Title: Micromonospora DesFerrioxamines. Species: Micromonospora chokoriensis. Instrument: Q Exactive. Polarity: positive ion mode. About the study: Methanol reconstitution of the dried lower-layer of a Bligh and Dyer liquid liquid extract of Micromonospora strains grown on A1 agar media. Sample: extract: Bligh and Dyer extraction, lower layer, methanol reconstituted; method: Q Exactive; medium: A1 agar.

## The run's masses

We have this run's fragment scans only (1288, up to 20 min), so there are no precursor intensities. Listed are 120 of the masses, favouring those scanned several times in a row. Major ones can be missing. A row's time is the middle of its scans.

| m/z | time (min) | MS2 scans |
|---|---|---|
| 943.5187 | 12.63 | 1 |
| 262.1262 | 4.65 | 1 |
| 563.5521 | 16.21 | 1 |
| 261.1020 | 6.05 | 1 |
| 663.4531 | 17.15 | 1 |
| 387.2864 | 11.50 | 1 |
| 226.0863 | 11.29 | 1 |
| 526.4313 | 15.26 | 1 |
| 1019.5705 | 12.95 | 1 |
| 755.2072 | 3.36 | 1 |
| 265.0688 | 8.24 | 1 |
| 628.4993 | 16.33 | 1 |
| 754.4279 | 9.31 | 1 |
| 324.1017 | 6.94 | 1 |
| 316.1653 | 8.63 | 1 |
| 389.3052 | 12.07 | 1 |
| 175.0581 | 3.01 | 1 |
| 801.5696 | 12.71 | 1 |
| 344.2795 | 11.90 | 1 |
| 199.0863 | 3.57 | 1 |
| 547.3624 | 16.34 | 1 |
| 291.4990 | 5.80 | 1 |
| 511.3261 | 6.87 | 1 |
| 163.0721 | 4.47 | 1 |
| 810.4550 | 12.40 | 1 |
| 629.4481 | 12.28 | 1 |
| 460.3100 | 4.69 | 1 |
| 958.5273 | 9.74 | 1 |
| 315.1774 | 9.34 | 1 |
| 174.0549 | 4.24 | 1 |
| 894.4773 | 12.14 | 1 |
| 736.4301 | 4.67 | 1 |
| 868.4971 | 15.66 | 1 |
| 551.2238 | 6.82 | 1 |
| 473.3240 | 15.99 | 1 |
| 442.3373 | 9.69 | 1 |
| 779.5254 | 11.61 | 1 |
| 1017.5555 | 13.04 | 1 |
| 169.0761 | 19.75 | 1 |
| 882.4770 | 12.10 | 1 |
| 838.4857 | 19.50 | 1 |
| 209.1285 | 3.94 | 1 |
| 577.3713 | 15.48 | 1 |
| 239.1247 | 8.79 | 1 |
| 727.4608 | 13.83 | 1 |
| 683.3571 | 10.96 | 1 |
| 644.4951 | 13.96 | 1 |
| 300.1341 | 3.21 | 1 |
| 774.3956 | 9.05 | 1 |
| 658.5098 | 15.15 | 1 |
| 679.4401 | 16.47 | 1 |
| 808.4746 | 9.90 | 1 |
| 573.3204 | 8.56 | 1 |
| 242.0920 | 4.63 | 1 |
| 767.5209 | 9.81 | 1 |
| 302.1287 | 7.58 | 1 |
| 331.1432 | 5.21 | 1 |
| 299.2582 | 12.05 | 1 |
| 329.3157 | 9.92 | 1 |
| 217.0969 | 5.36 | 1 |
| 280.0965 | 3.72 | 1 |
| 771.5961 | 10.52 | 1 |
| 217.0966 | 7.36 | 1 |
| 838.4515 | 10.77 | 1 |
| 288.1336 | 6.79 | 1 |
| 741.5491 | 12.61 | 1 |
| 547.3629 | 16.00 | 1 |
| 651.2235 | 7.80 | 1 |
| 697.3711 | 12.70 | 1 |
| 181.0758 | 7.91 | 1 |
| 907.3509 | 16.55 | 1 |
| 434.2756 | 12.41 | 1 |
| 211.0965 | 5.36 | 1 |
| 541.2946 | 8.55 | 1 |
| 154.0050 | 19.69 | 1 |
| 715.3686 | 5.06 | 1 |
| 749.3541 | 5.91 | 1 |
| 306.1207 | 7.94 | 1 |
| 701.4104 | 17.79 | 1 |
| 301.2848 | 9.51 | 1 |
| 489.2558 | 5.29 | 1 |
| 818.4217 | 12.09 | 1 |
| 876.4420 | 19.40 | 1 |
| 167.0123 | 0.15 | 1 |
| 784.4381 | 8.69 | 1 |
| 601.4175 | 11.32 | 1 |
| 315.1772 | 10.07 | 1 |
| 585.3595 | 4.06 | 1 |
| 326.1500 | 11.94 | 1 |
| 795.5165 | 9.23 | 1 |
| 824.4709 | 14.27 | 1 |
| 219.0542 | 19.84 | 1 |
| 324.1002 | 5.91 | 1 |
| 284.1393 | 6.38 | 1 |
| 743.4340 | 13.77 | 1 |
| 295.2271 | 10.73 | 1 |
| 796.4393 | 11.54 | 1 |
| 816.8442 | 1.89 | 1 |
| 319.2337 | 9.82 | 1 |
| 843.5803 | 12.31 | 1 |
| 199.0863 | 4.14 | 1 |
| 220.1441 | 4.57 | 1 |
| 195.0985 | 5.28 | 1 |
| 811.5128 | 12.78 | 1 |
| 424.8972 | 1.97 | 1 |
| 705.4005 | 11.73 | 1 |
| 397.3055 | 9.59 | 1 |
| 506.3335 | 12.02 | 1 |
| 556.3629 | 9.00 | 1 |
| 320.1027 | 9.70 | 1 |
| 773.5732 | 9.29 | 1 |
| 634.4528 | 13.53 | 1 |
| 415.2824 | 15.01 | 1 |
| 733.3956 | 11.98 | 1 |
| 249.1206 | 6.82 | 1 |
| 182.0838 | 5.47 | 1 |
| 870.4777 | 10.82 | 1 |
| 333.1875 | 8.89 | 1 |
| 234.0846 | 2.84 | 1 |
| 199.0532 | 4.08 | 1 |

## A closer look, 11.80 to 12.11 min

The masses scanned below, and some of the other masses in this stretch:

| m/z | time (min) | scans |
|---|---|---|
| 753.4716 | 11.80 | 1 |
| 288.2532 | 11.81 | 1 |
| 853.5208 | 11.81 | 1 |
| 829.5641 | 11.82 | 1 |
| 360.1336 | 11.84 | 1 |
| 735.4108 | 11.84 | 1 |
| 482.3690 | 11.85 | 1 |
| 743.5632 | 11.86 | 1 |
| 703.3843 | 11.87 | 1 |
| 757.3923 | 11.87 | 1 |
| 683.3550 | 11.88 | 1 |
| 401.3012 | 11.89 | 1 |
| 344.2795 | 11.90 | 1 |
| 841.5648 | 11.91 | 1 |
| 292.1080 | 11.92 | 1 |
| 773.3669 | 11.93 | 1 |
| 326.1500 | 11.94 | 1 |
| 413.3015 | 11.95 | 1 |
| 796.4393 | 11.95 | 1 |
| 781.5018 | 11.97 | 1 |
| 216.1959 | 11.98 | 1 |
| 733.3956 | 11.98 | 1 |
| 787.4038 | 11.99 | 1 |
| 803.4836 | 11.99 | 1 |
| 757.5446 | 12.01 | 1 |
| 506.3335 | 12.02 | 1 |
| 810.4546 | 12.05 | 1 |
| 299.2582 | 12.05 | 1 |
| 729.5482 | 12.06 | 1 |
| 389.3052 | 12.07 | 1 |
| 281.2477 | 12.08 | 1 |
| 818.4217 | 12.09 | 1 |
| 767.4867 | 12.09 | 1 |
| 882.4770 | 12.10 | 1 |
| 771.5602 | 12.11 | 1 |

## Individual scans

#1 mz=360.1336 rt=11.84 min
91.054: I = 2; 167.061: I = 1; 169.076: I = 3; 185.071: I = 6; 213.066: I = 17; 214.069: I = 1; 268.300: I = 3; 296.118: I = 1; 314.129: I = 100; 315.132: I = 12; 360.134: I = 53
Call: Tentatively O=C(NC(Cc1ccccc1)C(=O)O)c1nccc2c1[nH]c1ccccc12 (C21H17N3O3, [M+H]+). Confidence 0.63.
Assigned peaks:
  m/z 185.071 C11H9N2O+
  m/z 213.066 C12H9N2O2+
  m/z 314.129 C20H16N3O+ loss of CH2O2
  m/z 360.134 precursor
Candidates for C21H17N3O3 [M+H]+, with the chance of each:
  O=C(NC(Cc1ccccc1)C(=O)O)c1nccc2c1[nH]c1ccccc12, p=0.63
  O=C(NC(Cc1ccccc1)C(=O)O)c1cc2c(cn1)[nH]c1ccccc12, p=0.04
  none of these, p=0.33

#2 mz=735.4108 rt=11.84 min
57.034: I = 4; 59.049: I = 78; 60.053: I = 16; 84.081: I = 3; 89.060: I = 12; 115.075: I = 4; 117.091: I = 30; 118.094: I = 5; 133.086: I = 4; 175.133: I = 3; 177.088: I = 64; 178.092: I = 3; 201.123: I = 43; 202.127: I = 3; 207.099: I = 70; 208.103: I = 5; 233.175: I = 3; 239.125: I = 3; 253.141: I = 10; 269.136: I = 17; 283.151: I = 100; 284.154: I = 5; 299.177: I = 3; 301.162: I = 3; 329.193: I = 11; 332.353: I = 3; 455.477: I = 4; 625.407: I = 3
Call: Fragments with one fitting formula: 89.060 C4H9O2+, 59.049 C3H7O+. No formula scored well. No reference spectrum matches.

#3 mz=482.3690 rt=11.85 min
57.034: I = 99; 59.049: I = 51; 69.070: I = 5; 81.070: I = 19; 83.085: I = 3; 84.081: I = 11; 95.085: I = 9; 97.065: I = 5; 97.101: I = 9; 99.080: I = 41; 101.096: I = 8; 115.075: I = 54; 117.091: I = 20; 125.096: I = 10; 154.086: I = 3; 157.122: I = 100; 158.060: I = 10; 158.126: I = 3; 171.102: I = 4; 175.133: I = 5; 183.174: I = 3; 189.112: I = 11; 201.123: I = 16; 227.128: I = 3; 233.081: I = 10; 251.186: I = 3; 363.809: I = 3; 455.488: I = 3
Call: C24H52NO8+; most likely C24H48O8 as [M+NH4]+. No structure assigned. Confidence 0.86.
Assigned peaks:
  m/z 57.034 C3H5O+
  m/z 59.049 C3H7O+
  m/z 69.070 C5H9+
  m/z 81.070 C6H9+
  m/z 95.085 C7H11+
  m/z 97.065 C6H9O+
  m/z 97.101 C7H13+
  m/z 99.080 C6H11O+
  m/z 101.096 C6H13O+
  m/z 115.075 C6H11O2+
  m/z 117.091 C6H13O2+
  m/z 125.096 C8H13O+
  m/z 157.122 C9H17O2+
  m/z 158.060 C10H8NO+
  m/z 175.133 C9H19O3+
  m/z 189.112 C9H17O4+
Candidates for C24H48O8 [M+NH4]+, with the chance of each:
  C=CCOCC(C)OCC(C)OCC(C)OCC(C)OCC(C)OCC(C)OCC(C)O (in silico), p=0.22
  none of these, p=0.78

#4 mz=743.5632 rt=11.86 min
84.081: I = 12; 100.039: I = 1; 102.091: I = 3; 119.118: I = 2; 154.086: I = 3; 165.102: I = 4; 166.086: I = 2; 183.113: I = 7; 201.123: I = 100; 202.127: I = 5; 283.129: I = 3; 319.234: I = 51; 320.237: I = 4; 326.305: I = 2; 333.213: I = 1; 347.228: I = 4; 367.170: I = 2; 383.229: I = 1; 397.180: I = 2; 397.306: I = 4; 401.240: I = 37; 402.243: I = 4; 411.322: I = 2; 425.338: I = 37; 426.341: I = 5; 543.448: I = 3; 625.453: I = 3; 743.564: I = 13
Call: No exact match. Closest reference: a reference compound, CCCCCCCCCCCCCC(=O)N(O)CCCCCNC(=O)CCC(=O)N(O)CCCCCNC(=O)CCC(=O)N(O)CCCCCN ([M+H]+ 729.5484), shifted by +14.0157 (+CH2). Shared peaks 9, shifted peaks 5. That gives C38H74N6O8 ([M+H]+). Most simply one more CH2 (methylated form or homolog), position undetermined. The formula is firmer than the structure.
Assigned peaks:
  m/z 165.102 C9H13N2O+
  m/z 183.113 C9H15N2O2+
  m/z 201.123 C9H17N2O3+
  m/z 326.305 C20H40NO2+
  m/z 401.240 C18H33N4O6+
  m/z 411.322 C23H43N2O4+
  m/z 425.338 C24H45N2O4+
  m/z 625.453 C33H61N4O7+
  m/z 743.564 precursor

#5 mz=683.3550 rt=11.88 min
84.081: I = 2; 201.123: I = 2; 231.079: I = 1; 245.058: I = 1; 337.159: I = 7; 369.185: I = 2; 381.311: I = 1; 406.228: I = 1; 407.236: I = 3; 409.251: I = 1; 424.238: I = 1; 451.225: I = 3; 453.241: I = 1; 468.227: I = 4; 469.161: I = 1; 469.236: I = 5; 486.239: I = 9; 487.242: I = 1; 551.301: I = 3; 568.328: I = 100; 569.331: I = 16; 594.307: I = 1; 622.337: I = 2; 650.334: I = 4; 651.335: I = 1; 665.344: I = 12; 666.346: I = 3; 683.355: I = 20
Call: Precursor loses H2O to 665.344. No formula scored well. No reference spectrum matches.

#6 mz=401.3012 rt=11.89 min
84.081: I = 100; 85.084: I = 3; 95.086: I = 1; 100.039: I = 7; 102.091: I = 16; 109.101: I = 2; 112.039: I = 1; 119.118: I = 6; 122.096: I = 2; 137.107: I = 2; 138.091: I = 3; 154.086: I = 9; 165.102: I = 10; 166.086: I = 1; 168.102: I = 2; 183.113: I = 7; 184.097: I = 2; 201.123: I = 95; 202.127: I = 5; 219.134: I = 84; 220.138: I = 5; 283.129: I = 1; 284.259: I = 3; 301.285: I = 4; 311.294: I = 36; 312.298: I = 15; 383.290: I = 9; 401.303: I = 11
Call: Ion C21H41N2O5+; neutral C21H40N2O5, RDBE 3; structure open.
Assigned peaks:
  m/z 84.081 C5H10N+
  m/z 100.039 C4H6NO2+
  m/z 102.091 C5H12NO+
  m/z 119.118 C5H15N2O+
  m/z 154.086 C8H12NO2+
  m/z 165.102 C9H13N2O+
  m/z 183.113 C9H15N2O2+
  m/z 201.123 C9H17N2O3+
  m/z 219.134 C9H19N2O4+
  m/z 311.294 C20H39O2+ loss of CH2N2O3
  m/z 383.290 C21H39N2O4+ loss of H2O
  m/z 401.303 precursor

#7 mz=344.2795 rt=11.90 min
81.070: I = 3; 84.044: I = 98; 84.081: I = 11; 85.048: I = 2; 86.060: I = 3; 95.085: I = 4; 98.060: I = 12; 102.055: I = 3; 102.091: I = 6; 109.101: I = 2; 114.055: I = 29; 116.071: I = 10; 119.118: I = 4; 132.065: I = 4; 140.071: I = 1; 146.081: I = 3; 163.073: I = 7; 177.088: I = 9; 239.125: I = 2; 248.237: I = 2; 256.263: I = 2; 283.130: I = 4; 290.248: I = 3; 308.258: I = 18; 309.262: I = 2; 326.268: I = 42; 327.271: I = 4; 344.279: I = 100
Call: Tentative composition C19H38NO4+. Confidence 0.85.
Assigned peaks:
  m/z 84.044 C4H6NO+
  m/z 84.081 C5H10N+
  m/z 98.060 C5H8NO+
  m/z 102.091 C5H12NO+
  m/z 114.055 C5H8NO2+
  m/z 116.071 C5H10NO2+
  m/z 308.258 C19H34NO2+ loss of 2 H2O
  m/z 326.268 C19H36NO3+ loss of H2O
  m/z 344.279 precursor

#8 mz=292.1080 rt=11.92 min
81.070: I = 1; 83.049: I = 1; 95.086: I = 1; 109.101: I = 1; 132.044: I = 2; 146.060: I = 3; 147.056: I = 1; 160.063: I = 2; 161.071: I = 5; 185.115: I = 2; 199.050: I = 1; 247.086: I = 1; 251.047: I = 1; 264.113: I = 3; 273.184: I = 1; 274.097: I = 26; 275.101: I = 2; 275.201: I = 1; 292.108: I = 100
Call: C17H14N3O2+; most likely C17H13N3O2 as [M+H]+. No structure assigned. Confidence 0.95.
Assigned peaks:
  m/z 132.044 C8H6NO+
  m/z 146.060 C9H8NO+
  m/z 161.071 C9H9N2O+
  m/z 264.113 C16H14N3O+ loss of CO
  m/z 274.097 C17H12N3O+ loss of H2O
  m/z 292.108 precursor
Candidates for C17H13N3O2 [M+H]+, with the chance of each:
  O=C1Nc2ccccc2C1Cc1nc2ccccc2c(=O)[nH]1 (in silico), p=0.16
  O=c1c2ccccc2nc2n1C1Nc3ccccc3C1(O)C2, p=0.05
  none of these, p=0.79

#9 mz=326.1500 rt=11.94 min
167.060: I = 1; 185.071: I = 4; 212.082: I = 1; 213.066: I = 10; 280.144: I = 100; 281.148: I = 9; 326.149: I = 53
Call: C18H20N3O3+; most likely C18H19N3O3 as [M+H]+. No structure assigned. Confidence 0.98.
Assigned peaks:
  m/z 213.066 C12H9N2O2+
  m/z 280.144 C17H18N3O+ loss of CH2O2
  m/z 326.149 precursor
Candidates for C18H19N3O3 [M+H]+, with the chance of each:
  CC(C)CC(NC(=O)c1cc2c(cn1)[nH]c1ccccc12)C(=O)O, p=0.09
  CCC(C)C(NC(=O)c1cc2c(cn1)[nH]c1ccccc12)C(=O)O, p=0.05
  none of these, p=0.86

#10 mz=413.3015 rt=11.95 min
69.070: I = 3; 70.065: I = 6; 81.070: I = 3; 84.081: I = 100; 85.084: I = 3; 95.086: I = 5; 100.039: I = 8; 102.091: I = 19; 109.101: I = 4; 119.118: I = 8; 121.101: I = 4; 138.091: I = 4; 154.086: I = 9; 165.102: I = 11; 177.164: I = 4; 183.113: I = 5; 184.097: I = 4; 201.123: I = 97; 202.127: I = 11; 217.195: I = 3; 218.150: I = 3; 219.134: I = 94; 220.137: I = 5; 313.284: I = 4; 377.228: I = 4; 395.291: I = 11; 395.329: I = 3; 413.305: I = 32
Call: C22H41N2O5+; most likely C22H40N2O5 as [M+H]+. No structure assigned. Confidence 0.70.
Assigned peaks:
  m/z 70.065 C4H8N+
  m/z 84.081 C5H10N+
  m/z 95.086 C7H11+
  m/z 100.039 C4H6NO2+
  m/z 102.091 C5H12NO+
  m/z 119.118 C5H15N2O+
  m/z 121.101 C9H13+
  m/z 154.086 C8H12NO2+
  m/z 165.102 C9H13N2O+
  m/z 177.164 C13H21+
  m/z 183.113 C9H15N2O2+
  m/z 201.123 C9H17N2O3+
  m/z 219.134 C9H19N2O4+
  m/z 313.284 C18H37N2O2+
  m/z 395.291 C22H39N2O4+ loss of H2O
  m/z 413.305 precursor

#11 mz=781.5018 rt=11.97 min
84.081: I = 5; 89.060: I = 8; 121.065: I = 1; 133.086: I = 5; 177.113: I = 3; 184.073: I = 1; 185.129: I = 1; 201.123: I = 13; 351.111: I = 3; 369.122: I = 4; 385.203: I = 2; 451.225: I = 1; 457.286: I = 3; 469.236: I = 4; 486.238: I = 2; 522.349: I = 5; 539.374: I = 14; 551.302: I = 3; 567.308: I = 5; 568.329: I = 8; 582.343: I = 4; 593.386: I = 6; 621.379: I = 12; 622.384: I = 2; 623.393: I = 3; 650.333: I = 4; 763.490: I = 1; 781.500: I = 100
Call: Fragments with one fitting formula: 133.086 C6H13O3+, 121.065 C8H9O+, 89.060 C4H9O2+, 84.081 C5H10N+. No formula scored well. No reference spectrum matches.

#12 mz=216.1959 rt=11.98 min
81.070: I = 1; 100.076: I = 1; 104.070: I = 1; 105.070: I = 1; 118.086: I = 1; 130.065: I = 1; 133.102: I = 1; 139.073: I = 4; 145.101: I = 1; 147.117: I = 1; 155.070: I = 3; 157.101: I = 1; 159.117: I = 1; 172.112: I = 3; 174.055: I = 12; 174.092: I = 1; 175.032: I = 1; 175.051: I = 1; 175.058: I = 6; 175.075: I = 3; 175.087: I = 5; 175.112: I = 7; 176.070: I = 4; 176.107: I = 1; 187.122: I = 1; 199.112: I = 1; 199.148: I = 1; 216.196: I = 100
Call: Tentative composition C12H26NO2+.

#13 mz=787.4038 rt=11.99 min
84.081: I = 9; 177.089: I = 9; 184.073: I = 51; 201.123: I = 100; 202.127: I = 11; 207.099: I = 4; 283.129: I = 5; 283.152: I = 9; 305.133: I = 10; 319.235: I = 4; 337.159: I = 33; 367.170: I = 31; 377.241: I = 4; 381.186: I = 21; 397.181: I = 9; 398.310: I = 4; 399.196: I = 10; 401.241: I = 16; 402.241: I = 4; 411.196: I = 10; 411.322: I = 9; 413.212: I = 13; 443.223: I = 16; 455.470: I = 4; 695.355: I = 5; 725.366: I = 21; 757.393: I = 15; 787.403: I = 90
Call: Precursor loses CH2O to 757.393. Fragments with one fitting formula: 84.081 C5H10N+. No formula scored well. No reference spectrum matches.

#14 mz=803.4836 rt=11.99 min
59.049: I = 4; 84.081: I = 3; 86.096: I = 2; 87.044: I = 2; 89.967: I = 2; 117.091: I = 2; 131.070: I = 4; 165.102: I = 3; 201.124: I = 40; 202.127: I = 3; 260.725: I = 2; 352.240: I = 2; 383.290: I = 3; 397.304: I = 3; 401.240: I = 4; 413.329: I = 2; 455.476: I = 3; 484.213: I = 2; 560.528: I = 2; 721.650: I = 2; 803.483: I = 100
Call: Fragments with one fitting formula: 165.102 C9H13N2O+, 131.070 C6H11O3+, 117.091 C6H13O2+, 87.044 C4H7O2+, 86.096 C5H12N+, 84.081 C5H10N+, 59.049 C3H7O+. No formula scored well. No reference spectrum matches.

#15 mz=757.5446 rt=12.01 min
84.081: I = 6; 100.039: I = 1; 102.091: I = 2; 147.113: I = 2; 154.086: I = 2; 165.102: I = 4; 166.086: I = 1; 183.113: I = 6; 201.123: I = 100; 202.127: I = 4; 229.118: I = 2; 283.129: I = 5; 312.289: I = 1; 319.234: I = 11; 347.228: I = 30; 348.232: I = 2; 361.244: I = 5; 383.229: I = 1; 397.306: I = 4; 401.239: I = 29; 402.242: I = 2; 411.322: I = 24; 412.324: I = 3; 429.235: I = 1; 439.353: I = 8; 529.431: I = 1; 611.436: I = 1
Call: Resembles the [M+H]+ spectrum of a known compound (CCCCCCCCCCCCCC(=O)N(O)CCCCCNC(=O)CCC(=O)N(O)CCCCCNC(=O)CCC(=O)N(O)CCCCCN, m/z 729.5484); the precursor differs by +CO. (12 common, 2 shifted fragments) Formula C38H72N6O9, [M+H]+. The link is tentative.
Assigned peaks:
  m/z 165.102 C9H13N2O+
  m/z 183.113 C9H15N2O2+
  m/z 201.123 C9H17N2O3+
  m/z 229.118 C10H17N2O4+
  m/z 312.289 C19H38NO2+
  m/z 347.228 C15H31N4O5+
  m/z 401.239 C18H33N4O6+
  m/z 429.235 C19H33N4O7+

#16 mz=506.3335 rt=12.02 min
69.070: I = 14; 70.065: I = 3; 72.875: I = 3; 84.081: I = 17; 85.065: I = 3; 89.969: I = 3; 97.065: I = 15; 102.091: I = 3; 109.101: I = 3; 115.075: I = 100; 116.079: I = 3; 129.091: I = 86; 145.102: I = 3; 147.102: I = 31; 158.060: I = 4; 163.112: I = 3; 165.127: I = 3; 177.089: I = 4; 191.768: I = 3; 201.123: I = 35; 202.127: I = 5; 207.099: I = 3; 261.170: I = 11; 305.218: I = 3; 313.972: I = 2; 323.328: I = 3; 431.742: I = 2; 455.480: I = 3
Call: Tentative composition C25H48NO9+. Confidence 0.68.
Assigned peaks:
  m/z 69.070 C5H9+
  m/z 97.065 C6H9O+
  m/z 115.075 C6H11O2+
  m/z 129.091 C7H13O2+
  m/z 147.102 C7H15O3+
  m/z 261.170 C13H25O5+

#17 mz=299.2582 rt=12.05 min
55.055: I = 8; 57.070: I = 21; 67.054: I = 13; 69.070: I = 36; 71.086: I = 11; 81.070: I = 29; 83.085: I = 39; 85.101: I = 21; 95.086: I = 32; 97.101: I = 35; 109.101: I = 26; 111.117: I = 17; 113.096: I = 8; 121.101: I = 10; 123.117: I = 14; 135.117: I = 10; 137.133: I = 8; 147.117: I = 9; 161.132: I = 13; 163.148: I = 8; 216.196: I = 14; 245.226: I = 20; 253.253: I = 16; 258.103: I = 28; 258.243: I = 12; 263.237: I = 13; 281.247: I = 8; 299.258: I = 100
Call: Composition C18H35O3+; not identified further. Confidence 1.00.
Assigned peaks:
  m/z 55.055 C4H7+
  m/z 57.070 C4H9+
  m/z 67.054 C5H7+
  m/z 69.070 C5H9+
  m/z 71.086 C5H11+
  m/z 81.070 C6H9+
  m/z 83.085 C6H11+
  m/z 85.101 C6H13+
  m/z 95.086 C7H11+
  m/z 97.101 C7H13+
  m/z 109.101 C8H13+
  m/z 111.117 C8H15+
  m/z 113.096 C7H13O+
  m/z 121.101 C9H13+
  m/z 123.117 C9H15+
  m/z 135.117 C10H15+
  m/z 137.133 C10H17+
  m/z 147.117 C11H15+
  m/z 161.132 C12H17+
  m/z 163.148 C12H19+
  m/z 245.226 C18H29+ loss of 3 H2O
  m/z 253.253 C17H33O+ loss of CH2O2
  m/z 263.237 C18H31O+ loss of 2 H2O
  m/z 281.247 C18H33O2+ loss of H2O
  m/z 299.258 precursor

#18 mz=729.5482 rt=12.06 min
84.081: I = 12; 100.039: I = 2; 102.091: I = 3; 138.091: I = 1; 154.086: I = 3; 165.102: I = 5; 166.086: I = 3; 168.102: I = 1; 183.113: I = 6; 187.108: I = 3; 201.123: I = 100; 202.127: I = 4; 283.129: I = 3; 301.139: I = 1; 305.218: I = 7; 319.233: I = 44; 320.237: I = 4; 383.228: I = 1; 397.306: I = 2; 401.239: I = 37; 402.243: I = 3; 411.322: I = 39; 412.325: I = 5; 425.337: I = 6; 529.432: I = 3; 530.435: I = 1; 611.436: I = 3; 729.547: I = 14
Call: [M+H]+ of C37H72N6O8; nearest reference CCCCCCCCCCCCCC(=O)N(O)CCCCCNC(=O)CCC(=O)N(O)CCCCCNC(=O)CCC(=O)N(O)CCCCCN, or a close isomer. Chain, branch and double-bond positions are not determined.
Assigned peaks:
  m/z 165.102 C9H13N2O+
  m/z 183.113 C9H15N2O2+
  m/z 201.123 C9H17N2O3+
  m/z 401.239 C18H33N4O6+
  m/z 411.322 C23H43N2O4+
  m/z 611.436 C32H59N4O7+
  m/z 729.547 precursor

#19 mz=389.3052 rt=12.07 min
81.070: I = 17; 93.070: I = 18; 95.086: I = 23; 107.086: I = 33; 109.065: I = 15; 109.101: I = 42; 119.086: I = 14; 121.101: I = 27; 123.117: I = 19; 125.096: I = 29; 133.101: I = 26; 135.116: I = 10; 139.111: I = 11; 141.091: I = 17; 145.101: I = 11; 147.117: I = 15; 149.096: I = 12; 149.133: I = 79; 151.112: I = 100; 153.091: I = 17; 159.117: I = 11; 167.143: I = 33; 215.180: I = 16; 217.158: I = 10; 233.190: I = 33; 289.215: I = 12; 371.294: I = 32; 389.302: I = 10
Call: Composition C25H41O3+; not identified further. Confidence 1.00.
Assigned peaks:
  m/z 81.070 C6H9+
  m/z 93.070 C7H9+
  m/z 95.086 C7H11+
  m/z 107.086 C8H11+
  m/z 109.065 C7H9O+
  m/z 109.101 C8H13+
  m/z 119.086 C9H11+
  m/z 121.101 C9H13+
  m/z 123.117 C9H15+
  m/z 125.096 C8H13O+
  m/z 133.101 C10H13+
  m/z 135.116 C10H15+
  m/z 139.111 C9H15O+
  m/z 141.091 C8H13O2+
  m/z 145.101 C11H13+
  m/z 147.117 C11H15+
  m/z 149.096 C10H13O+
  m/z 149.133 C11H17+
  m/z 151.112 C10H15O+
  m/z 153.091 C9H13O2+
  m/z 159.117 C12H15+
  m/z 167.143 C11H19O+
  m/z 215.180 C16H23+
  m/z 217.158 C15H21O+
  m/z 233.190 C16H25O+
  m/z 289.215 C19H29O2+
  m/z 371.294 C25H39O2+ loss of H2O
  m/z 389.302 precursor

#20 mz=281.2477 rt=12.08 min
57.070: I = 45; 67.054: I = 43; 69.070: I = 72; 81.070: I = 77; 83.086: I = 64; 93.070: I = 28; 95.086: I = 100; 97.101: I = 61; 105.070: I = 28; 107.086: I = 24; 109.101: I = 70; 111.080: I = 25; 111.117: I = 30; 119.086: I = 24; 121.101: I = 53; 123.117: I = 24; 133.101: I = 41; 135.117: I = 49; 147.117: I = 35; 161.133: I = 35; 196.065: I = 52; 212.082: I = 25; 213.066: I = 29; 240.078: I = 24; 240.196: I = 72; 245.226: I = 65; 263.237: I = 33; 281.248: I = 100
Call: Composition C18H33O2+; not identified further. Confidence 1.00.
Assigned peaks:
  m/z 57.070 C4H9+
  m/z 67.054 C5H7+
  m/z 69.070 C5H9+
  m/z 81.070 C6H9+
  m/z 83.086 C6H11+
  m/z 93.070 C7H9+
  m/z 95.086 C7H11+
  m/z 97.101 C7H13+
  m/z 105.070 C8H9+
  m/z 107.086 C8H11+
  m/z 109.101 C8H13+
  m/z 111.080 C7H11O+
  m/z 111.117 C8H15+
  m/z 119.086 C9H11+
  m/z 121.101 C9H13+
  m/z 123.117 C9H15+
  m/z 133.101 C10H13+
  m/z 135.117 C10H15+
  m/z 147.117 C11H15+
  m/z 245.226 C18H29+ loss of 2 H2O
  m/z 263.237 C18H31O+ loss of H2O
  m/z 281.248 precursor

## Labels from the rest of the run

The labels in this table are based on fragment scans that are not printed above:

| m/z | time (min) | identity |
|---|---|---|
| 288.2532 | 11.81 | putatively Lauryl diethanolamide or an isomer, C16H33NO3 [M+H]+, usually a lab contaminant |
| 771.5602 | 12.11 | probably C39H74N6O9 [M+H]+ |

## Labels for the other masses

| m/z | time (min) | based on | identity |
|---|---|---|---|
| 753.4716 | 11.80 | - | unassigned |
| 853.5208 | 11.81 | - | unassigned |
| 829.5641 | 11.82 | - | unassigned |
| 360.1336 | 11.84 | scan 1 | tentatively O=C(NC(Cc1ccccc1)C(=O)O)c1nccc2c1[nH]c1ccccc12, C21H17N3O3 [M+H]+ |
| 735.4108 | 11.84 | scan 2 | unassigned |
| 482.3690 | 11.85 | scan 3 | probably C24H48O8 [M+NH4]+ |
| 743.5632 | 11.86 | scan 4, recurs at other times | probably C38H74N6O8 [M+H]+ (perhaps background, or a peak's tail) |
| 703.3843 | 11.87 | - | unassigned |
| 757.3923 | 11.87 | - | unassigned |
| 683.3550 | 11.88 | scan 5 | unassigned |
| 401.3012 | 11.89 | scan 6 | C21H41N2O5+ |
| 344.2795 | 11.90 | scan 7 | tentatively C19H38NO4+ |
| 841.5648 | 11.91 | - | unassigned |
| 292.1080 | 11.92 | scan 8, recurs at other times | probably C17H13N3O2 [M+H]+ (perhaps background, or a peak's tail) |
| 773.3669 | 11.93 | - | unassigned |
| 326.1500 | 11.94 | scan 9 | probably C18H19N3O3 [M+H]+ |
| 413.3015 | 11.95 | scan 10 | probably C22H40N2O5 [M+H]+ |
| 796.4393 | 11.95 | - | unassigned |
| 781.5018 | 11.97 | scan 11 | unassigned |
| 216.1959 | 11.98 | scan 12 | tentatively C12H26NO2+ |
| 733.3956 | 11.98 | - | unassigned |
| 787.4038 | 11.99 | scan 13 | unassigned |
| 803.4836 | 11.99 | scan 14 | unassigned |
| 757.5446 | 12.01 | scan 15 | probably C38H72N6O9 [M+H]+ |
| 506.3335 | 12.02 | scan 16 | tentatively C25H48NO9+ |
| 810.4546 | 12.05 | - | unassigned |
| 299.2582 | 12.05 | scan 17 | C18H35O3+ |
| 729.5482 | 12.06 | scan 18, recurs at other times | tentatively CCCCCCCCCCCCCC(=O)N(O)CCCCCNC(=O)CCC(=O)N(O)CCCCCNC(=O)CCC(=O)N(O)CCCCCN or an isomer, C37H72N6O8 [M+H]+ (perhaps background, or a peak's tail) |
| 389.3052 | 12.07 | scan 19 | C25H41O3+ |
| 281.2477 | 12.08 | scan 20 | C18H33O2+ |
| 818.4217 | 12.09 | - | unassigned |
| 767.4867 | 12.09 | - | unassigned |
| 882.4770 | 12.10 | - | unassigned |